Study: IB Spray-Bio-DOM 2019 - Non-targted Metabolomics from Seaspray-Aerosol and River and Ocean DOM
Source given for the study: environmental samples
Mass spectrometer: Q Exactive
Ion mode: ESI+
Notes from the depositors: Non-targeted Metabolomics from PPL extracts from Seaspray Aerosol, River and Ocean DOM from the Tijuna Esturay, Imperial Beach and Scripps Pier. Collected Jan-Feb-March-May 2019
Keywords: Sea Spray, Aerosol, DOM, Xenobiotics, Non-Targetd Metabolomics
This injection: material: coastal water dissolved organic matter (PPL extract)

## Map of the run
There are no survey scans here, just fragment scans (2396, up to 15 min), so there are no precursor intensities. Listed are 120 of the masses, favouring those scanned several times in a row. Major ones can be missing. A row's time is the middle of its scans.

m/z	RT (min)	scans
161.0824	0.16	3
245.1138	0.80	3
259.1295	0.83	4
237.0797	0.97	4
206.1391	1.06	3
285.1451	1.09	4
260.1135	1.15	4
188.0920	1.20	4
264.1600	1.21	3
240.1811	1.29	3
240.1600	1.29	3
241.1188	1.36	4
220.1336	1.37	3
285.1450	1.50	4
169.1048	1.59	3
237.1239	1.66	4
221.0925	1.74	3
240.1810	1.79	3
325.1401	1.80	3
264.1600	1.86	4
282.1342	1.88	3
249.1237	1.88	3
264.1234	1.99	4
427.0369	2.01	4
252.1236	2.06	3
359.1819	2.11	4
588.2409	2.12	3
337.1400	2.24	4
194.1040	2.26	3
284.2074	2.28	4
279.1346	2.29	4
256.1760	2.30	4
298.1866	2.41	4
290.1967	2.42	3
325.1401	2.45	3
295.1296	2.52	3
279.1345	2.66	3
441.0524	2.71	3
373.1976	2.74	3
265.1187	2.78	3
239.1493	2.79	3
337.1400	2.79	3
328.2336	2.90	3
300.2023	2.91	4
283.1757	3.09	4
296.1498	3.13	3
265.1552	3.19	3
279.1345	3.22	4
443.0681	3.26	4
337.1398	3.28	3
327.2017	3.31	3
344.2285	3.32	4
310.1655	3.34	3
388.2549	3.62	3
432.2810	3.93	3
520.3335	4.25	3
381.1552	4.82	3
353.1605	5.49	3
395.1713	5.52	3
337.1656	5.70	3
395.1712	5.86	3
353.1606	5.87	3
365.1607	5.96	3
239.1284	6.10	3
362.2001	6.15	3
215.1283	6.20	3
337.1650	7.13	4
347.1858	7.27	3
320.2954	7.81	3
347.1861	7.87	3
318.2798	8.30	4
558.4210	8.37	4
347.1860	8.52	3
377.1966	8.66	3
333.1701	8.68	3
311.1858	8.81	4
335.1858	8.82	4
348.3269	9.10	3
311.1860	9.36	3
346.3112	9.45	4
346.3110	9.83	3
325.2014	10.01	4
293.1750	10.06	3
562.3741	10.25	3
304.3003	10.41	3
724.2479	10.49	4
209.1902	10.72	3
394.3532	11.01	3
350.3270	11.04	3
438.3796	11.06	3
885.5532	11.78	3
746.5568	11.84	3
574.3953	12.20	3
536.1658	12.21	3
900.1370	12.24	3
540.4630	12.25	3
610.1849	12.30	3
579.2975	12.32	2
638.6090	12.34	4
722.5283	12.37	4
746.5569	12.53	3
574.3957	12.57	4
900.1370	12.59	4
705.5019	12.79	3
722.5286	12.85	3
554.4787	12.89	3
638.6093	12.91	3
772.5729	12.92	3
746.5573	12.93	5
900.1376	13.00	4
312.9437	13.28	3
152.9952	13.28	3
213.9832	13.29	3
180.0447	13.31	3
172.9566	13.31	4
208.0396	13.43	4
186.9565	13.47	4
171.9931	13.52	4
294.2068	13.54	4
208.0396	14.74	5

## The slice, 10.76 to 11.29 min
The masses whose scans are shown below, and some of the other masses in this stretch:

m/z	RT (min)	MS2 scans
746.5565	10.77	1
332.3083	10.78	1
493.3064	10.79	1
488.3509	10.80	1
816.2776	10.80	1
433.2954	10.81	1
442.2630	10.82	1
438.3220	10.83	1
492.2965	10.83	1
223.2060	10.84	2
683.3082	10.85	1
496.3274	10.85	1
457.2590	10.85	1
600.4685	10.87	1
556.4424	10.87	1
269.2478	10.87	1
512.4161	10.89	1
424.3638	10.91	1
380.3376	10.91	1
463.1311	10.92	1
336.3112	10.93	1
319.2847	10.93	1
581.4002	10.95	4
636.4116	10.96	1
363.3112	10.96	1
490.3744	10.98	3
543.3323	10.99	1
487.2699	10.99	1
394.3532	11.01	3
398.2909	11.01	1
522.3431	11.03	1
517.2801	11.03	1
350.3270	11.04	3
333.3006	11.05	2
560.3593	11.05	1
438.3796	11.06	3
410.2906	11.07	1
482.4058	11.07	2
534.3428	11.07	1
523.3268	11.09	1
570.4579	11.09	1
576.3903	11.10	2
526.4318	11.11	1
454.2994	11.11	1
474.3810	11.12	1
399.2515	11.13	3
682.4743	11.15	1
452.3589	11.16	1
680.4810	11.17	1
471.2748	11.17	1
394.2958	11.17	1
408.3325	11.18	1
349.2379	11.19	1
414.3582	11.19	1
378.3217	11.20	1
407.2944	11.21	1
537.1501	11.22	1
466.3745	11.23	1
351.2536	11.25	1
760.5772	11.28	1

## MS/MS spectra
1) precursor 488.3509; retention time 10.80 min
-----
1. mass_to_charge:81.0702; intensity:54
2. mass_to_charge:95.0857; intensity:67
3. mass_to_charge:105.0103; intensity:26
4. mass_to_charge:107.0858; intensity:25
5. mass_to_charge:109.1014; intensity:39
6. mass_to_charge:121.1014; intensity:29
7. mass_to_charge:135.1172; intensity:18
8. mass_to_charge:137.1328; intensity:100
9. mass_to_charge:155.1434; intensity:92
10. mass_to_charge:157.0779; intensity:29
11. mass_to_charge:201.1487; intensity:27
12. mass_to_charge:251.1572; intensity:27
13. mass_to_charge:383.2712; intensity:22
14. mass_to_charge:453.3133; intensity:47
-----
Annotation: Neutral losses: H2O + NH3 to 453.3133. Fragments with one fitting formula: 155.1434 C10H19O+, 137.1328 C10H17+, 135.1172 C10H15+, 121.1014 C9H13+, 109.1014 C8H13+, 107.0858 C8H11+, 95.0857 C7H11+, 81.0702 C6H9+. Tentative formulas, best first: C27H51ClNO4+ 0.44.

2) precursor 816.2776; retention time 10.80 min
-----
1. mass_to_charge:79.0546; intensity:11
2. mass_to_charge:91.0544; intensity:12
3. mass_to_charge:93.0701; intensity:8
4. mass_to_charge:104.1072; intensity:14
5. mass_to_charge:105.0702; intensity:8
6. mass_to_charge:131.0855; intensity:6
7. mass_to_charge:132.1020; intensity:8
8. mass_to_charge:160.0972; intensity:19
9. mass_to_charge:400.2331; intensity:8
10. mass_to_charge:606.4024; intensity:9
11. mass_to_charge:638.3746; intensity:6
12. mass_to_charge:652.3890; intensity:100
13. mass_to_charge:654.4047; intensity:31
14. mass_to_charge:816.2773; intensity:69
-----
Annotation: Fragments with one fitting formula: 160.0972 C7H14NO3+, 132.1020 C6H14NO2+, 131.0855 C10H11+, 105.0702 C8H9+, 104.1072 C5H14NO+, 93.0701 C7H9+, 91.0544 C7H7+, 79.0546 C6H7+.

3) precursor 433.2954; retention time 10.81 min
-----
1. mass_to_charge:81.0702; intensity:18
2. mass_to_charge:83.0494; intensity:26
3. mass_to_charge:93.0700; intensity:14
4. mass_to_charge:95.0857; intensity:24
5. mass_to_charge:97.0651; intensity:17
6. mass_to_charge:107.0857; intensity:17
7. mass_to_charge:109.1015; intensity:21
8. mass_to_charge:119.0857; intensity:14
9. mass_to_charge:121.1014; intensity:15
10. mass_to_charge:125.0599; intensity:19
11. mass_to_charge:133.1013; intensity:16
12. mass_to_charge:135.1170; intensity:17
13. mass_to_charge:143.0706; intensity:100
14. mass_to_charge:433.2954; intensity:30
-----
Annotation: Ion formula C26H41O5+; adduct and structure open. (p = 1.00).
Peaks: 81.0702 = C6H9+; 83.0494 = C5H7O+; 93.0700 = C7H9+; 95.0857 = C7H11+; 97.0651 = C6H9O+; 107.0857 = C8H11+; 109.1015 = C8H13+; 119.0857 = C9H11+; 121.1014 = C9H13+; 125.0599 = C7H9O2+; 133.1013 = C10H13+; 135.1170 = C10H15+; 143.0706 = C7H11O3+; 433.2954 = precursor

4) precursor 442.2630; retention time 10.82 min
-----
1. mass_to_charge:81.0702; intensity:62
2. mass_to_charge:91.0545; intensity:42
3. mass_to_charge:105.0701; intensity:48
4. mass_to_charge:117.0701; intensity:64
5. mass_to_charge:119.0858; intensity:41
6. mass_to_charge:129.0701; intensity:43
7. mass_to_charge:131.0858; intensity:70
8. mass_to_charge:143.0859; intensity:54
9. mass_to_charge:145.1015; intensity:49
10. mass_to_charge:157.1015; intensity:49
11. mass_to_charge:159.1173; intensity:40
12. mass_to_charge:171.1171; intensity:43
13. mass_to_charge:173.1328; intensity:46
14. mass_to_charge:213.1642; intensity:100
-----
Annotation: C23H40NO5S+; most likely C23H36O5S as [M+NH4]+. No structure assigned. (p = 0.73).
Peaks: 81.0702 = C6H9+; 91.0545 = C7H7+; 105.0701 = C8H9+; 117.0701 = C9H9+; 119.0858 = C9H11+; 129.0701 = C10H9+; 131.0858 = C10H11+; 143.0859 = C11H11+; 145.1015 = C11H13+; 157.1015 = C12H13+; 159.1173 = C12H15+; 171.1171 = C13H15+; 173.1328 = C13H17+; 213.1642 = C16H21+

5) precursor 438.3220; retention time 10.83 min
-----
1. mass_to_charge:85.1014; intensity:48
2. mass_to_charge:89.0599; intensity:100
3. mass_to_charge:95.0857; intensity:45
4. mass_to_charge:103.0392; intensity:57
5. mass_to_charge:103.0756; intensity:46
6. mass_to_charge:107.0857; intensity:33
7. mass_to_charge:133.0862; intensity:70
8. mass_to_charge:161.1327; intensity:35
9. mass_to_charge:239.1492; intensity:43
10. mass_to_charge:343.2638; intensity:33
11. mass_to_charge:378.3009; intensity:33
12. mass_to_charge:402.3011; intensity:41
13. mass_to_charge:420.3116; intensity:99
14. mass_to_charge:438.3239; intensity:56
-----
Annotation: Ion formula C25H44NO5+; adduct and structure open. (p = 0.97).
Peaks: 85.1014 = C6H13+; 95.0857 = C7H11+; 103.0392 = C4H7O3+; 103.0756 = C5H11O2+; 107.0857 = C8H11+; 161.1327 = C12H17+; 343.2638 = C23H35O2+; 378.3009 = C23H40NO3+ (loss of C2H4O2); 402.3011 = C25H40NO3+ (loss of 2 H2O); 420.3116 = C25H42NO4+ (loss of H2O); 438.3239 = precursor

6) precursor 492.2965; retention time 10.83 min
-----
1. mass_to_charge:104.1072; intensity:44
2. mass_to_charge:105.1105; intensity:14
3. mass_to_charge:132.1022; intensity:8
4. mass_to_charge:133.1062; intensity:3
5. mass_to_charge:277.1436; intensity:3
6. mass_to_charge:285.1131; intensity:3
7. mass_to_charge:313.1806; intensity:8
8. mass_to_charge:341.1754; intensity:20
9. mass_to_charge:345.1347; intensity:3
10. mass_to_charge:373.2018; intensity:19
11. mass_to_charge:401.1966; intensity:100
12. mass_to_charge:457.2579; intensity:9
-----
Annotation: Best ion formula, uncertain: C27H42NO7+. Some main peaks are unassigned, so the spectrum may be mixed.

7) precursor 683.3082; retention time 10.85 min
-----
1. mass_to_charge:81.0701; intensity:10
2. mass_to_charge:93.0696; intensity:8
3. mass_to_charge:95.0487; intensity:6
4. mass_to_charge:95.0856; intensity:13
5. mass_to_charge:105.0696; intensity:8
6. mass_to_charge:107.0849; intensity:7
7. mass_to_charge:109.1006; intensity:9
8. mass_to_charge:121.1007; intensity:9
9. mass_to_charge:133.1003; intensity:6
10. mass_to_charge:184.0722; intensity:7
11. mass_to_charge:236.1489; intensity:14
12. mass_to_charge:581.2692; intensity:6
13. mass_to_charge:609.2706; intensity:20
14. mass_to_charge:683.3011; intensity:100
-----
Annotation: Fragments with one fitting formula: 95.0856 C7H11+, 81.0701 C6H9+.

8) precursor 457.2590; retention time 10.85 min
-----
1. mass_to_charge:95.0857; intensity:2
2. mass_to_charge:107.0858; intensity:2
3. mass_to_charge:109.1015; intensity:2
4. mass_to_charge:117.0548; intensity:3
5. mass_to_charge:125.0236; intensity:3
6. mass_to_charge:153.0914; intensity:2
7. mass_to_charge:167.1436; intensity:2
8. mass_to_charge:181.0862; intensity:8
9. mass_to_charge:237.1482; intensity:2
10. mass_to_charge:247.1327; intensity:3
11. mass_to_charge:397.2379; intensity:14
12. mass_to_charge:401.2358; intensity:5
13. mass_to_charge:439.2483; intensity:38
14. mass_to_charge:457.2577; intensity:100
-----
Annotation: Ion formula C27H37O6+; adduct and structure open. (p = 0.97).
Peaks: 95.0857 = C7H11+; 107.0858 = C8H11+; 109.1015 = C8H13+; 117.0548 = C5H9O3+; 125.0236 = C6H5O3+; 153.0914 = C9H13O2+; 167.1436 = C11H19O+; 181.0862 = C10H13O3+; 237.1482 = C14H21O3+; 247.1327 = C15H19O3+; 397.2379 = C25H33O4+ (loss of C2H4O2); 439.2483 = C27H35O5+ (loss of H2O); 457.2577 = precursor

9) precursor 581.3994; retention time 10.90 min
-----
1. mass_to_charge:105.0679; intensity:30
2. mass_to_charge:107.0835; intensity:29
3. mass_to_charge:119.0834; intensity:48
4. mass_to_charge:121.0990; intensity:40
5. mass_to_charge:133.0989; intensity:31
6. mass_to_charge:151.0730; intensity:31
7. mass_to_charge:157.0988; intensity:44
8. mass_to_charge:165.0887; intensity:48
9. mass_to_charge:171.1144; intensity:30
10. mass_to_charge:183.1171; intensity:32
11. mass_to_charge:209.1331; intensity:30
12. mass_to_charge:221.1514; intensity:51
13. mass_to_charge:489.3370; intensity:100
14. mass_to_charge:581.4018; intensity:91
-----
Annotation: Best ion formula, uncertain: C40H53O3+. A better scan would help confirm this. Some main peaks are unassigned, so the spectrum may be mixed.

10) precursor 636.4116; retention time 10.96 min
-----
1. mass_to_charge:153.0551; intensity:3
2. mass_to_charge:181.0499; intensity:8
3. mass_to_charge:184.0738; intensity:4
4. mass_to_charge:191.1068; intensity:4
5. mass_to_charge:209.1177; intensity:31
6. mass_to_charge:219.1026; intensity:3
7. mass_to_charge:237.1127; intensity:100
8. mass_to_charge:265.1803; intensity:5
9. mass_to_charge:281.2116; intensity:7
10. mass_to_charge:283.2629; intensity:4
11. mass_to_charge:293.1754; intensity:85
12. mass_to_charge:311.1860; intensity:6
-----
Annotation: Best ion formula, uncertain: C35H58NO9+. (p = 0.62).
Peaks: 181.0499 = C9H9O4+; 191.1068 = C12H15O2+; 209.1177 = C12H17O3+; 237.1127 = C13H17O4+; 265.1803 = C16H25O3+; 281.2116 = C17H29O3+; 283.2629 = C18H35O2+; 293.1754 = C17H25O4+; 311.1860 = C17H27O5+

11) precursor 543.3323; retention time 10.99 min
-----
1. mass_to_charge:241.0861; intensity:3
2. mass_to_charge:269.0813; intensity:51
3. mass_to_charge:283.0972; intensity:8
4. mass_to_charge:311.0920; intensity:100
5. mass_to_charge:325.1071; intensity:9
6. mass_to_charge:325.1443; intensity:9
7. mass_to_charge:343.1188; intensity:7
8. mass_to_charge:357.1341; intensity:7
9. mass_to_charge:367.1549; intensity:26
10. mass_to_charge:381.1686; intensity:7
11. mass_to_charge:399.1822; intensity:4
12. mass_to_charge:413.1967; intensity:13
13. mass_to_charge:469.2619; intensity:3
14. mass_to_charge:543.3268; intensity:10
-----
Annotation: Best ion formula, uncertain: C32H47O7+. This ion alone may not settle the call. Some main peaks are unassigned, so the spectrum may be mixed.

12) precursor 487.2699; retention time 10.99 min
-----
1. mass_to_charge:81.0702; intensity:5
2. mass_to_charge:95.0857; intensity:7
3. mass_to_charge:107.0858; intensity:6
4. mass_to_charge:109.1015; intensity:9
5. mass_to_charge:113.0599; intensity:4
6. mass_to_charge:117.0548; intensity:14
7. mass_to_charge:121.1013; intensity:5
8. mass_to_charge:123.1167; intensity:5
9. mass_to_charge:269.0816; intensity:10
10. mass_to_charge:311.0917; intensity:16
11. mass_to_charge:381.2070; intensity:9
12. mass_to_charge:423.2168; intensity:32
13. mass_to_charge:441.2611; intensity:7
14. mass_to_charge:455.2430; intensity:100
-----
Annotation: Ion formula C28H39O7+; adduct and structure open. (p = 0.91).
Peaks: 81.0702 = C6H9+; 95.0857 = C7H11+; 107.0858 = C8H11+; 109.1015 = C8H13+; 113.0599 = C6H9O2+; 117.0548 = C5H9O3+; 121.1013 = C9H13+; 123.1167 = C9H15+; 269.0816 = C16H13O4+; 381.2070 = C24H29O4+; 423.2168 = C26H31O5+; 455.2430 = C27H35O6+ (loss of CH4O)

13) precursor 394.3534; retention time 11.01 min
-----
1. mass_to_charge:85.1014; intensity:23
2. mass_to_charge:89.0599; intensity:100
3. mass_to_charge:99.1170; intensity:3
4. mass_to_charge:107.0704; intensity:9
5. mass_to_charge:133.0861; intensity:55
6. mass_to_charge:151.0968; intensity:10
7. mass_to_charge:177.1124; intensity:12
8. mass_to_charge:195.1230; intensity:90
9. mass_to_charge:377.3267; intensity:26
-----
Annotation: C21H48NO5+; most likely C21H44O5 as [M+NH4]+. No structure assigned. (p = 0.96). Class: Organooxygen compounds.
Peaks: 85.1014 = C6H13+; 107.0704 = C4H11O3+; 151.0968 = C6H15O4+; 195.1230 = C8H19O5+; 377.3267 = C21H45O5+ (loss of NH3)
Possible structures for C21H44O5 [M+NH4]+ (probability): 2-[2-[2-(2-tridecoxyethoxy)ethoxy]ethoxy]ethanol, CCCCCCCCCCCCCOCCOCCOCCOCCO: 0.13; 2-[2-[2-(2-tridecan-7-yloxyethoxy)ethoxy]ethoxy]ethanol, CCCCCCC(CCCCCC)OCCOCCOCCOCCO: 0.06; CCCCCCCCCCCC(C)OCCOCCOCCOCCO (in silico): 0.04; other: 0.77

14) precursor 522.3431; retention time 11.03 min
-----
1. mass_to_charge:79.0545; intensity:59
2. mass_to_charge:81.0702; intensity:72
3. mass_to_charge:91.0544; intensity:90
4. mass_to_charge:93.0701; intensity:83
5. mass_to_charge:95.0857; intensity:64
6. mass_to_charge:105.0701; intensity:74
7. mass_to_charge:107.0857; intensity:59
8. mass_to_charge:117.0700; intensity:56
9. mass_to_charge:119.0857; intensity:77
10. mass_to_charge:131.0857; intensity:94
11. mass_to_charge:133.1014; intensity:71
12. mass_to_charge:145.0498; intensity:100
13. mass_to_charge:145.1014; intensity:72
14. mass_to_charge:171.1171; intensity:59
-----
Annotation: C29H48NO7+; most likely C29H44O7 as [M+NH4]+. No structure assigned. (p = 0.90).
Peaks: 79.0545 = C6H7+; 81.0702 = C6H9+; 91.0544 = C7H7+; 93.0701 = C7H9+; 95.0857 = C7H11+; 105.0701 = C8H9+; 107.0857 = C8H11+; 117.0700 = C9H9+; 119.0857 = C9H11+; 131.0857 = C10H11+; 133.1014 = C10H13+; 145.0498 = C6H9O4+; 145.1014 = C11H13+; 171.1171 = C13H15+

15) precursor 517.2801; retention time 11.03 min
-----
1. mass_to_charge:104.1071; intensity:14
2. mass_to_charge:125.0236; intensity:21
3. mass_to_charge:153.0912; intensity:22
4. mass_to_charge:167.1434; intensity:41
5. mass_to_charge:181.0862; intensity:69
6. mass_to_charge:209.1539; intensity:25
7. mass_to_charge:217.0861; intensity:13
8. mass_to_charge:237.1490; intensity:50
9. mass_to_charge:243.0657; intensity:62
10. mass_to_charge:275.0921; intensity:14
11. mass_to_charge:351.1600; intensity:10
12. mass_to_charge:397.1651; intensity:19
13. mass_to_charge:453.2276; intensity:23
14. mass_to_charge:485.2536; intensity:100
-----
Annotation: C29H41O8+; most likely C29H40O8 as [M+H]+. No structure assigned. (p = 0.86).
Peaks: 125.0236 = C6H5O3+; 153.0912 = C9H13O2+; 167.1434 = C11H19O+; 181.0862 = C10H13O3+; 209.1539 = C13H21O2+; 217.0861 = C13H13O3+; 237.1490 = C14H21O3+; 243.0657 = C14H11O4+; 275.0921 = C15H15O5+; 453.2276 = C27H33O6+; 485.2536 = C28H37O7+ (loss of CH4O)

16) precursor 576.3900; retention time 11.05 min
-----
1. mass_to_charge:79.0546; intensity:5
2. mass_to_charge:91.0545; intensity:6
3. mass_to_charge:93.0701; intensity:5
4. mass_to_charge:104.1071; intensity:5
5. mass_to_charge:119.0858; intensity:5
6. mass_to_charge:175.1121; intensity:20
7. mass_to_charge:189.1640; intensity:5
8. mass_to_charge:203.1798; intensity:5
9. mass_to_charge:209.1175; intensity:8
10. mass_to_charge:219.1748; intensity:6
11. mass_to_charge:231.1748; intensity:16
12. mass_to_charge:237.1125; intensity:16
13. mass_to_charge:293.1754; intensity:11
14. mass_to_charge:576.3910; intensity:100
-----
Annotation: Ion formula C33H54NO7+; adduct and structure open. (p = 0.98).
Peaks: 79.0546 = C6H7+; 91.0545 = C7H7+; 93.0701 = C7H9+; 119.0858 = C9H11+; 175.1121 = C12H15O+; 189.1640 = C14H21+; 203.1798 = C15H23+; 209.1175 = C12H17O3+; 219.1748 = C15H23O+; 231.1748 = C16H23O+; 237.1125 = C13H17O4+; 293.1754 = C17H25O4+; 576.3910 = precursor

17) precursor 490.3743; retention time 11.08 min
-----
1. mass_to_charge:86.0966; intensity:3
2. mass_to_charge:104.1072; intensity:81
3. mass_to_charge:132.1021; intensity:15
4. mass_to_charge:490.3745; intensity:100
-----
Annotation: Ion formula C26H52NO7+; adduct and structure open. (p = 0.99).
Peaks: 104.1072 = C5H14NO+; 132.1021 = C6H14NO2+; 490.3745 = precursor

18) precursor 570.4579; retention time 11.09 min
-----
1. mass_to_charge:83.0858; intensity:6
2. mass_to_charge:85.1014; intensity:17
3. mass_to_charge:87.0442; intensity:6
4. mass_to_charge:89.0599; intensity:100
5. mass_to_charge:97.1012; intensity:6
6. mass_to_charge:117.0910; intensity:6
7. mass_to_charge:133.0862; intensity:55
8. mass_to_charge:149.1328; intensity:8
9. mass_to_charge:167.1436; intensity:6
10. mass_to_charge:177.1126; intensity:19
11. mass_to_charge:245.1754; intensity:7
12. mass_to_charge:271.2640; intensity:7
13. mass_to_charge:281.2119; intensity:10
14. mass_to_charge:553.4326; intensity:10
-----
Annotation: C29H64NO9+; most likely C29H60O9 as [M+NH4]+. No structure assigned. (p = 0.95). Class: Organooxygen compounds.
Peaks: 83.0858 = C6H11+; 85.1014 = C6H13+; 87.0442 = C4H7O2+; 89.0599 = C4H9O2+; 97.1012 = C7H13+; 117.0910 = C6H13O2+; 133.0862 = C6H13O3+; 149.1328 = C11H17+; 167.1436 = C11H19O+; 177.1126 = C8H17O4+; 245.1754 = C13H25O4+; 271.2640 = C17H35O2+; 281.2119 = C17H29O3+; 553.4326 = C29H61O9+ (loss of NH3)

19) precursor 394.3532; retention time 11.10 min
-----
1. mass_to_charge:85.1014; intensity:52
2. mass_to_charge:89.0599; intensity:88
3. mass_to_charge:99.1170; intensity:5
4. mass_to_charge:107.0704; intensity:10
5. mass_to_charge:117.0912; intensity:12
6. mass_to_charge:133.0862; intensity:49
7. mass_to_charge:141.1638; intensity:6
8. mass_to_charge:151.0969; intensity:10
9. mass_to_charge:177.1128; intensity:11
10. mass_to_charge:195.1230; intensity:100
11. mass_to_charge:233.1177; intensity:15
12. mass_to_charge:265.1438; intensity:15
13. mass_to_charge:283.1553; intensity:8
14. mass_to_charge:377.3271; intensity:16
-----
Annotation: C21H48NO5+; most likely C21H44O5 as [M+NH4]+. No structure assigned. (p = 0.92). Class: Organooxygen compounds.
Peaks: 85.1014 = C6H13+; 99.1170 = C7H15+; 107.0704 = C4H11O3+; 117.0912 = C6H13O2+; 141.1638 = C10H21+; 151.0969 = C6H15O4+; 195.1230 = C8H19O5+; 377.3271 = C21H45O5+ (loss of NH3)
Possible structures for C21H44O5 [M+NH4]+ (probability): 2-[2-[2-(2-tridecoxyethoxy)ethoxy]ethoxy]ethanol, CCCCCCCCCCCCCOCCOCCOCCOCCO: 0.13; 2-[2-[2-(2-tridecan-7-yloxyethoxy)ethoxy]ethoxy]ethanol, CCCCCCC(CCCCCC)OCCOCCOCCOCCO: 0.06; CCCCCCCCCCCC(C)OCCOCCOCCOCCO (in silico): 0.04; other: 0.77

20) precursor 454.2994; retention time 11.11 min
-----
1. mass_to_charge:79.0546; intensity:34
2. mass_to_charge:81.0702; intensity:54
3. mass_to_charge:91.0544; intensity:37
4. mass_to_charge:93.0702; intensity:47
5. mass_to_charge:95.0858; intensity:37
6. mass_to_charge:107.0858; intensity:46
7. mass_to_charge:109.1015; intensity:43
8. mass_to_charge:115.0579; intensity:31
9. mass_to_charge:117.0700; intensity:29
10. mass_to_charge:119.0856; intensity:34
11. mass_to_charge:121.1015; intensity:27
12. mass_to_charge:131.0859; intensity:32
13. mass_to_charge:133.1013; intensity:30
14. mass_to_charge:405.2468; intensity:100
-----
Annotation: Best ion formula, uncertain: C25H44NO4S+. (p = 0.80).
Peaks: 79.0546 = C6H7+; 81.0702 = C6H9+; 91.0544 = C7H7+; 93.0702 = C7H9+; 95.0858 = C7H11+; 107.0858 = C8H11+; 109.1015 = C8H13+; 115.0579 = C6H11S+; 117.0700 = C9H9+; 119.0856 = C9H11+; 121.1015 = C9H13+; 131.0859 = C10H11+; 133.1013 = C10H13+; 405.2468 = C24H37O3S+

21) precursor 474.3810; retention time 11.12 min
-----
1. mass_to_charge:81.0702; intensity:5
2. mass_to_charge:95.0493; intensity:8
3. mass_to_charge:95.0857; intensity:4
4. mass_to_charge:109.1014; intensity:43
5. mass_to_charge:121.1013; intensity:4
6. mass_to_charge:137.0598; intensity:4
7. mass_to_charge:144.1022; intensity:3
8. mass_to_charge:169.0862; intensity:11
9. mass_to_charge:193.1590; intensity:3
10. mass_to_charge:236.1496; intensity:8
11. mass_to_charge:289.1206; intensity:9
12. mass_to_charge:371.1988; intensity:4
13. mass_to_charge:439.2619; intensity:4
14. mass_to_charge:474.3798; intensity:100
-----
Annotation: Lipid: LDGTS 16:0 (C26H51NO6, [M+H]+).
Peaks: 81.0702 = C6H9+; 95.0493 = C6H7O+; 95.0857 = C7H11+; 109.1014 = C8H13+; 121.1013 = C9H13+; 137.0598 = C8H9O2+; 144.1022 = C7H14NO2+; 169.0862 = C9H13O3+; 193.1590 = C13H21O+; 236.1496 = C10H22NO5+; 474.3798 = precursor

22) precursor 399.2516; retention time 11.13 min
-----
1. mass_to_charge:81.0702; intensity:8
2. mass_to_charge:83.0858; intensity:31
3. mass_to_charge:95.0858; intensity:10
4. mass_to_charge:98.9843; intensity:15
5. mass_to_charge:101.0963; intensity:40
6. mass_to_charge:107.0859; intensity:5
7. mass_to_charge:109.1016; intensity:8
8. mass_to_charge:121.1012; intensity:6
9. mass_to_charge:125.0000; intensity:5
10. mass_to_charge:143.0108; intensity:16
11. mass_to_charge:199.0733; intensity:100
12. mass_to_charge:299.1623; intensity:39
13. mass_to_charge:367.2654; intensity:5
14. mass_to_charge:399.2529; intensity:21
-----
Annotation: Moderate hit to Tri(butoxyethyl)phosphate, CCCCOCCOP(=O)(OCCOCCCC)OCCOCCCC; C18H39O7P as [M+H]+. The formula is firmer than the structure. Compound class: Organic acids and derivatives / Organic phosphoric acids and derivatives.
Peaks: 83.0858 = C6H11+; 98.9843 = H4O4P+; 101.0963 = C6H13O+; 125.0000 = C2H6O4P+; 143.0108 = C2H8O5P+; 199.0733 = C6H16O5P+; 299.1623 = C12H28O6P+; 399.2529 = precursor

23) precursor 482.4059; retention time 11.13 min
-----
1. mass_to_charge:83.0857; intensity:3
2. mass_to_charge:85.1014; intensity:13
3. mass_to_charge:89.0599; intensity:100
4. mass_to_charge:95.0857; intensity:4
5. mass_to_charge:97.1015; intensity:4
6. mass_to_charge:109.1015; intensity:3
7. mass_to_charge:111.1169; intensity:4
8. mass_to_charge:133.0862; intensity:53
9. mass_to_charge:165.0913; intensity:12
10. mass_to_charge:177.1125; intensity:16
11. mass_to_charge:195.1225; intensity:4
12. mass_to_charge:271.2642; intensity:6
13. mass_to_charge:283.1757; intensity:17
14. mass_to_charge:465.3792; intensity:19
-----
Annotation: C25H56NO7+; most likely C25H52O7 as [M+NH4]+. No structure assigned. (p = 0.97).
Peaks: 85.1014 = C6H13+; 165.0913 = C10H13O2+; 283.1757 = C12H27O7+; 465.3792 = C25H53O7+ (loss of NH3)

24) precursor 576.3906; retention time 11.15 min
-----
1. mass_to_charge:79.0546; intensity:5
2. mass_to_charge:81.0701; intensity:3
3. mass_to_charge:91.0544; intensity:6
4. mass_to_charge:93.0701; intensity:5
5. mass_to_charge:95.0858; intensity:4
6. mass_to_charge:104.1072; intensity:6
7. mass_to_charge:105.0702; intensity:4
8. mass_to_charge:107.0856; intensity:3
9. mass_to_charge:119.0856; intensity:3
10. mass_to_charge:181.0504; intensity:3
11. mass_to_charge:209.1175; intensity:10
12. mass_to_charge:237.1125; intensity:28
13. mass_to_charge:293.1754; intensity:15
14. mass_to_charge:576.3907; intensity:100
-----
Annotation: Best ion formula, uncertain: C33H54NO7+. (p = 0.72).
Peaks: 79.0546 = C6H7+; 81.0701 = C6H9+; 91.0544 = C7H7+; 93.0701 = C7H9+; 95.0858 = C7H11+; 105.0702 = C8H9+; 107.0856 = C8H11+; 119.0856 = C9H11+; 181.0504 = C9H9O4+; 209.1175 = C12H17O3+; 237.1125 = C13H17O4+; 293.1754 = C17H25O4+; 576.3907 = precursor

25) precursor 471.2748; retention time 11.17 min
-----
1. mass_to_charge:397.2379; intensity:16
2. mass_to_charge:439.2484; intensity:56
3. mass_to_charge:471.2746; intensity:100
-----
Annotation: Best ion formula, uncertain: C28H39O6+. (p = 0.59).
Peaks: 397.2379 = C25H33O4+ (loss of C3H6O2); 439.2484 = C27H35O5+ (loss of CH4O); 471.2746 = precursor

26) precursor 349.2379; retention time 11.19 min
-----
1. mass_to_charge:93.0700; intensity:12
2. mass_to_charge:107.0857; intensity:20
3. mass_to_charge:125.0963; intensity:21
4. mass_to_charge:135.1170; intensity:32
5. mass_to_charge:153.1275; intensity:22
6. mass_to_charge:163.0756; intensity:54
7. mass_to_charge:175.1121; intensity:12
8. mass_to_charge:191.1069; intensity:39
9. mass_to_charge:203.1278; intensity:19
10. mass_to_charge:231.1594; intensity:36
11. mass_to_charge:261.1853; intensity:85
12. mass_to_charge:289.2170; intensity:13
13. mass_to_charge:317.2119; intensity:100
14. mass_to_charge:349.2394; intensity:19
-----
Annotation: C21H33O4+; most likely C21H32O4 as [M+H]+. No structure assigned. (p = 0.90).
Peaks: 93.0700 = C7H9+; 107.0857 = C8H11+; 125.0963 = C8H13O+; 135.1170 = C10H15+; 153.1275 = C10H17O+; 163.0756 = C10H11O2+; 175.1121 = C12H15O+; 191.1069 = C12H15O2+; 203.1278 = C10H19O4+; 231.1594 = C12H23O4+; 261.1853 = C17H25O2+ (loss of C4H8O2); 289.2170 = C19H29O2+ (loss of C2H4O2); 317.2119 = C20H29O3+ (loss of CH4O); 349.2394 = precursor

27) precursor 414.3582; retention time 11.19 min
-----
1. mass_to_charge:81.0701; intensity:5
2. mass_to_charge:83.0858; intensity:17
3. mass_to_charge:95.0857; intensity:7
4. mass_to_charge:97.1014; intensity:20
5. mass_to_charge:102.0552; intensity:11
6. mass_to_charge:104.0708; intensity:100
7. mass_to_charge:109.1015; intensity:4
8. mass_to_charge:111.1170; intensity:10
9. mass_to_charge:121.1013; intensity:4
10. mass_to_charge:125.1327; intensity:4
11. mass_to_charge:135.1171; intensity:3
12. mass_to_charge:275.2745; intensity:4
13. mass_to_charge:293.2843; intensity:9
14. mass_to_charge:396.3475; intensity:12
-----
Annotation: Ion formula C24H48NO4+; adduct and structure open. (p = 1.00). Class: Carboxylic acids and derivatives.
Peaks: 81.0701 = C6H9+; 83.0858 = C6H11+; 95.0857 = C7H11+; 97.1014 = C7H13+; 102.0552 = C4H8NO2+; 104.0708 = C4H10NO2+; 111.1170 = C8H15+; 293.2843 = C20H37O+; 396.3475 = C24H46NO3+ (loss of H2O)

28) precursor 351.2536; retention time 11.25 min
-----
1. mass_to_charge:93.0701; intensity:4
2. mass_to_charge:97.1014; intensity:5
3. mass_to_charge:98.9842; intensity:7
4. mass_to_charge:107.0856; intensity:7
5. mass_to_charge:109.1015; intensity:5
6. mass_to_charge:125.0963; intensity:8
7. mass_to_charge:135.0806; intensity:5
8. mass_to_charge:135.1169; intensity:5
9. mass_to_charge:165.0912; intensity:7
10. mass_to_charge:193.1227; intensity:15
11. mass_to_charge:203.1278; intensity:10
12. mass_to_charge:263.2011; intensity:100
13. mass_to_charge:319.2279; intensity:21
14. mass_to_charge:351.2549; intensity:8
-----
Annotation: C21H35O4+; most likely C21H34O4 as [M+H]+. No structure assigned. (p = 0.88).
Peaks: 93.0701 = C7H9+; 97.1014 = C7H13+; 107.0856 = C8H11+; 109.1015 = C8H13+; 125.0963 = C8H13O+; 135.0806 = C9H11O+; 135.1169 = C10H15+; 165.0912 = C10H13O2+; 193.1227 = C12H17O2+; 203.1278 = C10H19O4+; 263.2011 = C17H27O2+ (loss of C4H8O2); 319.2279 = C20H31O3+ (loss of CH4O); 351.2549 = precursor

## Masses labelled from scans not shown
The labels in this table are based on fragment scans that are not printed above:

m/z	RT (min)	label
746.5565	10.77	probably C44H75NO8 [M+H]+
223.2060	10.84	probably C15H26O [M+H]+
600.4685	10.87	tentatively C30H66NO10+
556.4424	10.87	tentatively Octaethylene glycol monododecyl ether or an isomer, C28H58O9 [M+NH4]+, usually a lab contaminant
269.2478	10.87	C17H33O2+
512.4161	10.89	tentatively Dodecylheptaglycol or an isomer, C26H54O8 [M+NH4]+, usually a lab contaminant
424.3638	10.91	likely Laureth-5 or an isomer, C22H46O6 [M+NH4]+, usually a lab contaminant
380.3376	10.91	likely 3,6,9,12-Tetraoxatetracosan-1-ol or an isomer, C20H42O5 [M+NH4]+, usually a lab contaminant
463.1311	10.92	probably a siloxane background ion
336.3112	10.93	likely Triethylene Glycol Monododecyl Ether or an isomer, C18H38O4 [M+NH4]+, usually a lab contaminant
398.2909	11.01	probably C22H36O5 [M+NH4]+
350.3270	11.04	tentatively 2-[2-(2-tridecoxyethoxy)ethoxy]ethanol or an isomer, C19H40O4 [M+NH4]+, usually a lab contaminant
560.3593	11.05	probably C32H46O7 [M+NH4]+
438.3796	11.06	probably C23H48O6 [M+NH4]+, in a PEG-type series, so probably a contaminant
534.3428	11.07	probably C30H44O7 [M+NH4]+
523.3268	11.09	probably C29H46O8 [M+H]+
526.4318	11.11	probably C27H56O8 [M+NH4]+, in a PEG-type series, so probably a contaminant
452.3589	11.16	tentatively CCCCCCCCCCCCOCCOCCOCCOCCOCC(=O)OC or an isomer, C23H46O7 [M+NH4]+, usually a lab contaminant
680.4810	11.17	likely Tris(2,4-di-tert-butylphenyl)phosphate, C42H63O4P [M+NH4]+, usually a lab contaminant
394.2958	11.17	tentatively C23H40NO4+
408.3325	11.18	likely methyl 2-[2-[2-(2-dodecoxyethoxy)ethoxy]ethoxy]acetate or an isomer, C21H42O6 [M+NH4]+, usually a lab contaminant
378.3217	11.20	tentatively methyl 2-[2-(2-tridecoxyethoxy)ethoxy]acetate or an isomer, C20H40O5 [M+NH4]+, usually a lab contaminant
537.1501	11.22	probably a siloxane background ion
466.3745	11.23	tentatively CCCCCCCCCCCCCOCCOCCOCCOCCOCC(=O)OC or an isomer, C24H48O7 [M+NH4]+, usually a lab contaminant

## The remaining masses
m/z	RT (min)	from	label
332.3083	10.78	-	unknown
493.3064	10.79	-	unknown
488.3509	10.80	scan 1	unknown
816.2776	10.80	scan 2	unknown
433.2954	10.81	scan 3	C26H41O5+
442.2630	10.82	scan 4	probably C23H36O5S [M+NH4]+
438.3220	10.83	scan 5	C25H44NO5+
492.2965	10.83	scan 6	tentatively C27H42NO7+ (the spectrum may be mixed)
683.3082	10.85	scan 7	unknown
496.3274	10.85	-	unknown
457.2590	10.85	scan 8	C27H37O6+
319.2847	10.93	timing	probably [M+H]+ of the molecule that gives 336.3112 (likely Triethylene Glycol Monododecyl Ether or an isomer), usually a lab contaminant
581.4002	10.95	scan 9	tentatively C40H53O3+ (the spectrum may be mixed)
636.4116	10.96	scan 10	tentatively C35H58NO9+
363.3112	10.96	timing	probably [M+H]+ of the molecule that gives 380.3376 (likely 3,6,9,12-Tetraoxatetracosan-1-ol or an isomer), usually a lab contaminant
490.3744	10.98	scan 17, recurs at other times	C26H52NO7+ (perhaps background, or a peak's tail)
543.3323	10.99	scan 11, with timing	probably [M+H]+ of the molecule that gives 560.3593 (C32H46O7)
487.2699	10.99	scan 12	C28H39O7+
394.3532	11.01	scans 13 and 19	probably C21H44O5 [M+NH4]+, in a PEG-type series, so probably a contaminant
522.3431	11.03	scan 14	probably C29H44O7 [M+NH4]+
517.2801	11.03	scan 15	probably C29H40O8 [M+H]+
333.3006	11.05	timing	probably [M+H]+ of the molecule that gives 350.3270 (tentatively 2-[2-(2-tridecoxyethoxy)ethoxy]ethanol or an isomer), usually a lab contaminant
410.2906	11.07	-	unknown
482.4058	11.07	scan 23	probably C25H52O7 [M+NH4]+, in a PEG-type series, so probably a contaminant
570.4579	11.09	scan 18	probably C29H60O9 [M+NH4]+, in a PEG-type series, so probably a contaminant
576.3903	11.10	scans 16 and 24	C33H54NO7+
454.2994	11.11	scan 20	tentatively C25H44NO4S+
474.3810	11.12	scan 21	LDGTS 16:0, C26H51NO6 [M+H]+
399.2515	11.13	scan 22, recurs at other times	tentatively Tri(butoxyethyl)phosphate or an isomer, C18H39O7P [M+H]+, usually a lab contaminant (perhaps background, or a peak's tail)
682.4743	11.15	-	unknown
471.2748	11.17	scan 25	tentatively C28H39O6+
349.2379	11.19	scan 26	probably C21H32O4 [M+H]+
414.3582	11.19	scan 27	C24H48NO4+
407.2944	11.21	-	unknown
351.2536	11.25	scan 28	probably C21H34O4 [M+H]+
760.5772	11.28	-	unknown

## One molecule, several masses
- At 10.91 min, 2 masses probably come from one molecule, likely 3,6,9,12-Tetraoxatetracosan-1-ol or an isomer (C20H42O5), usually a lab contaminant: 380.3376 [M+NH4]+ and 363.3112 [M+H]+.
- At 10.93 min, 2 masses probably come from one molecule, likely Triethylene Glycol Monododecyl Ether or an isomer (C18H38O4), usually a lab contaminant: 336.3112 [M+NH4]+ and 319.2847 [M+H]+.
- At 11.04 min, 2 masses probably come from one molecule, tentatively 2-[2-(2-tridecoxyethoxy)ethoxy]ethanol or an isomer (C19H40O4), usually a lab contaminant: 350.3270 [M+NH4]+ and 333.3006 [M+H]+.
- At 11.05 min, 2 masses probably come from one molecule, C32H46O7: 560.3593 [M+NH4]+ and 543.3323 [M+H]+.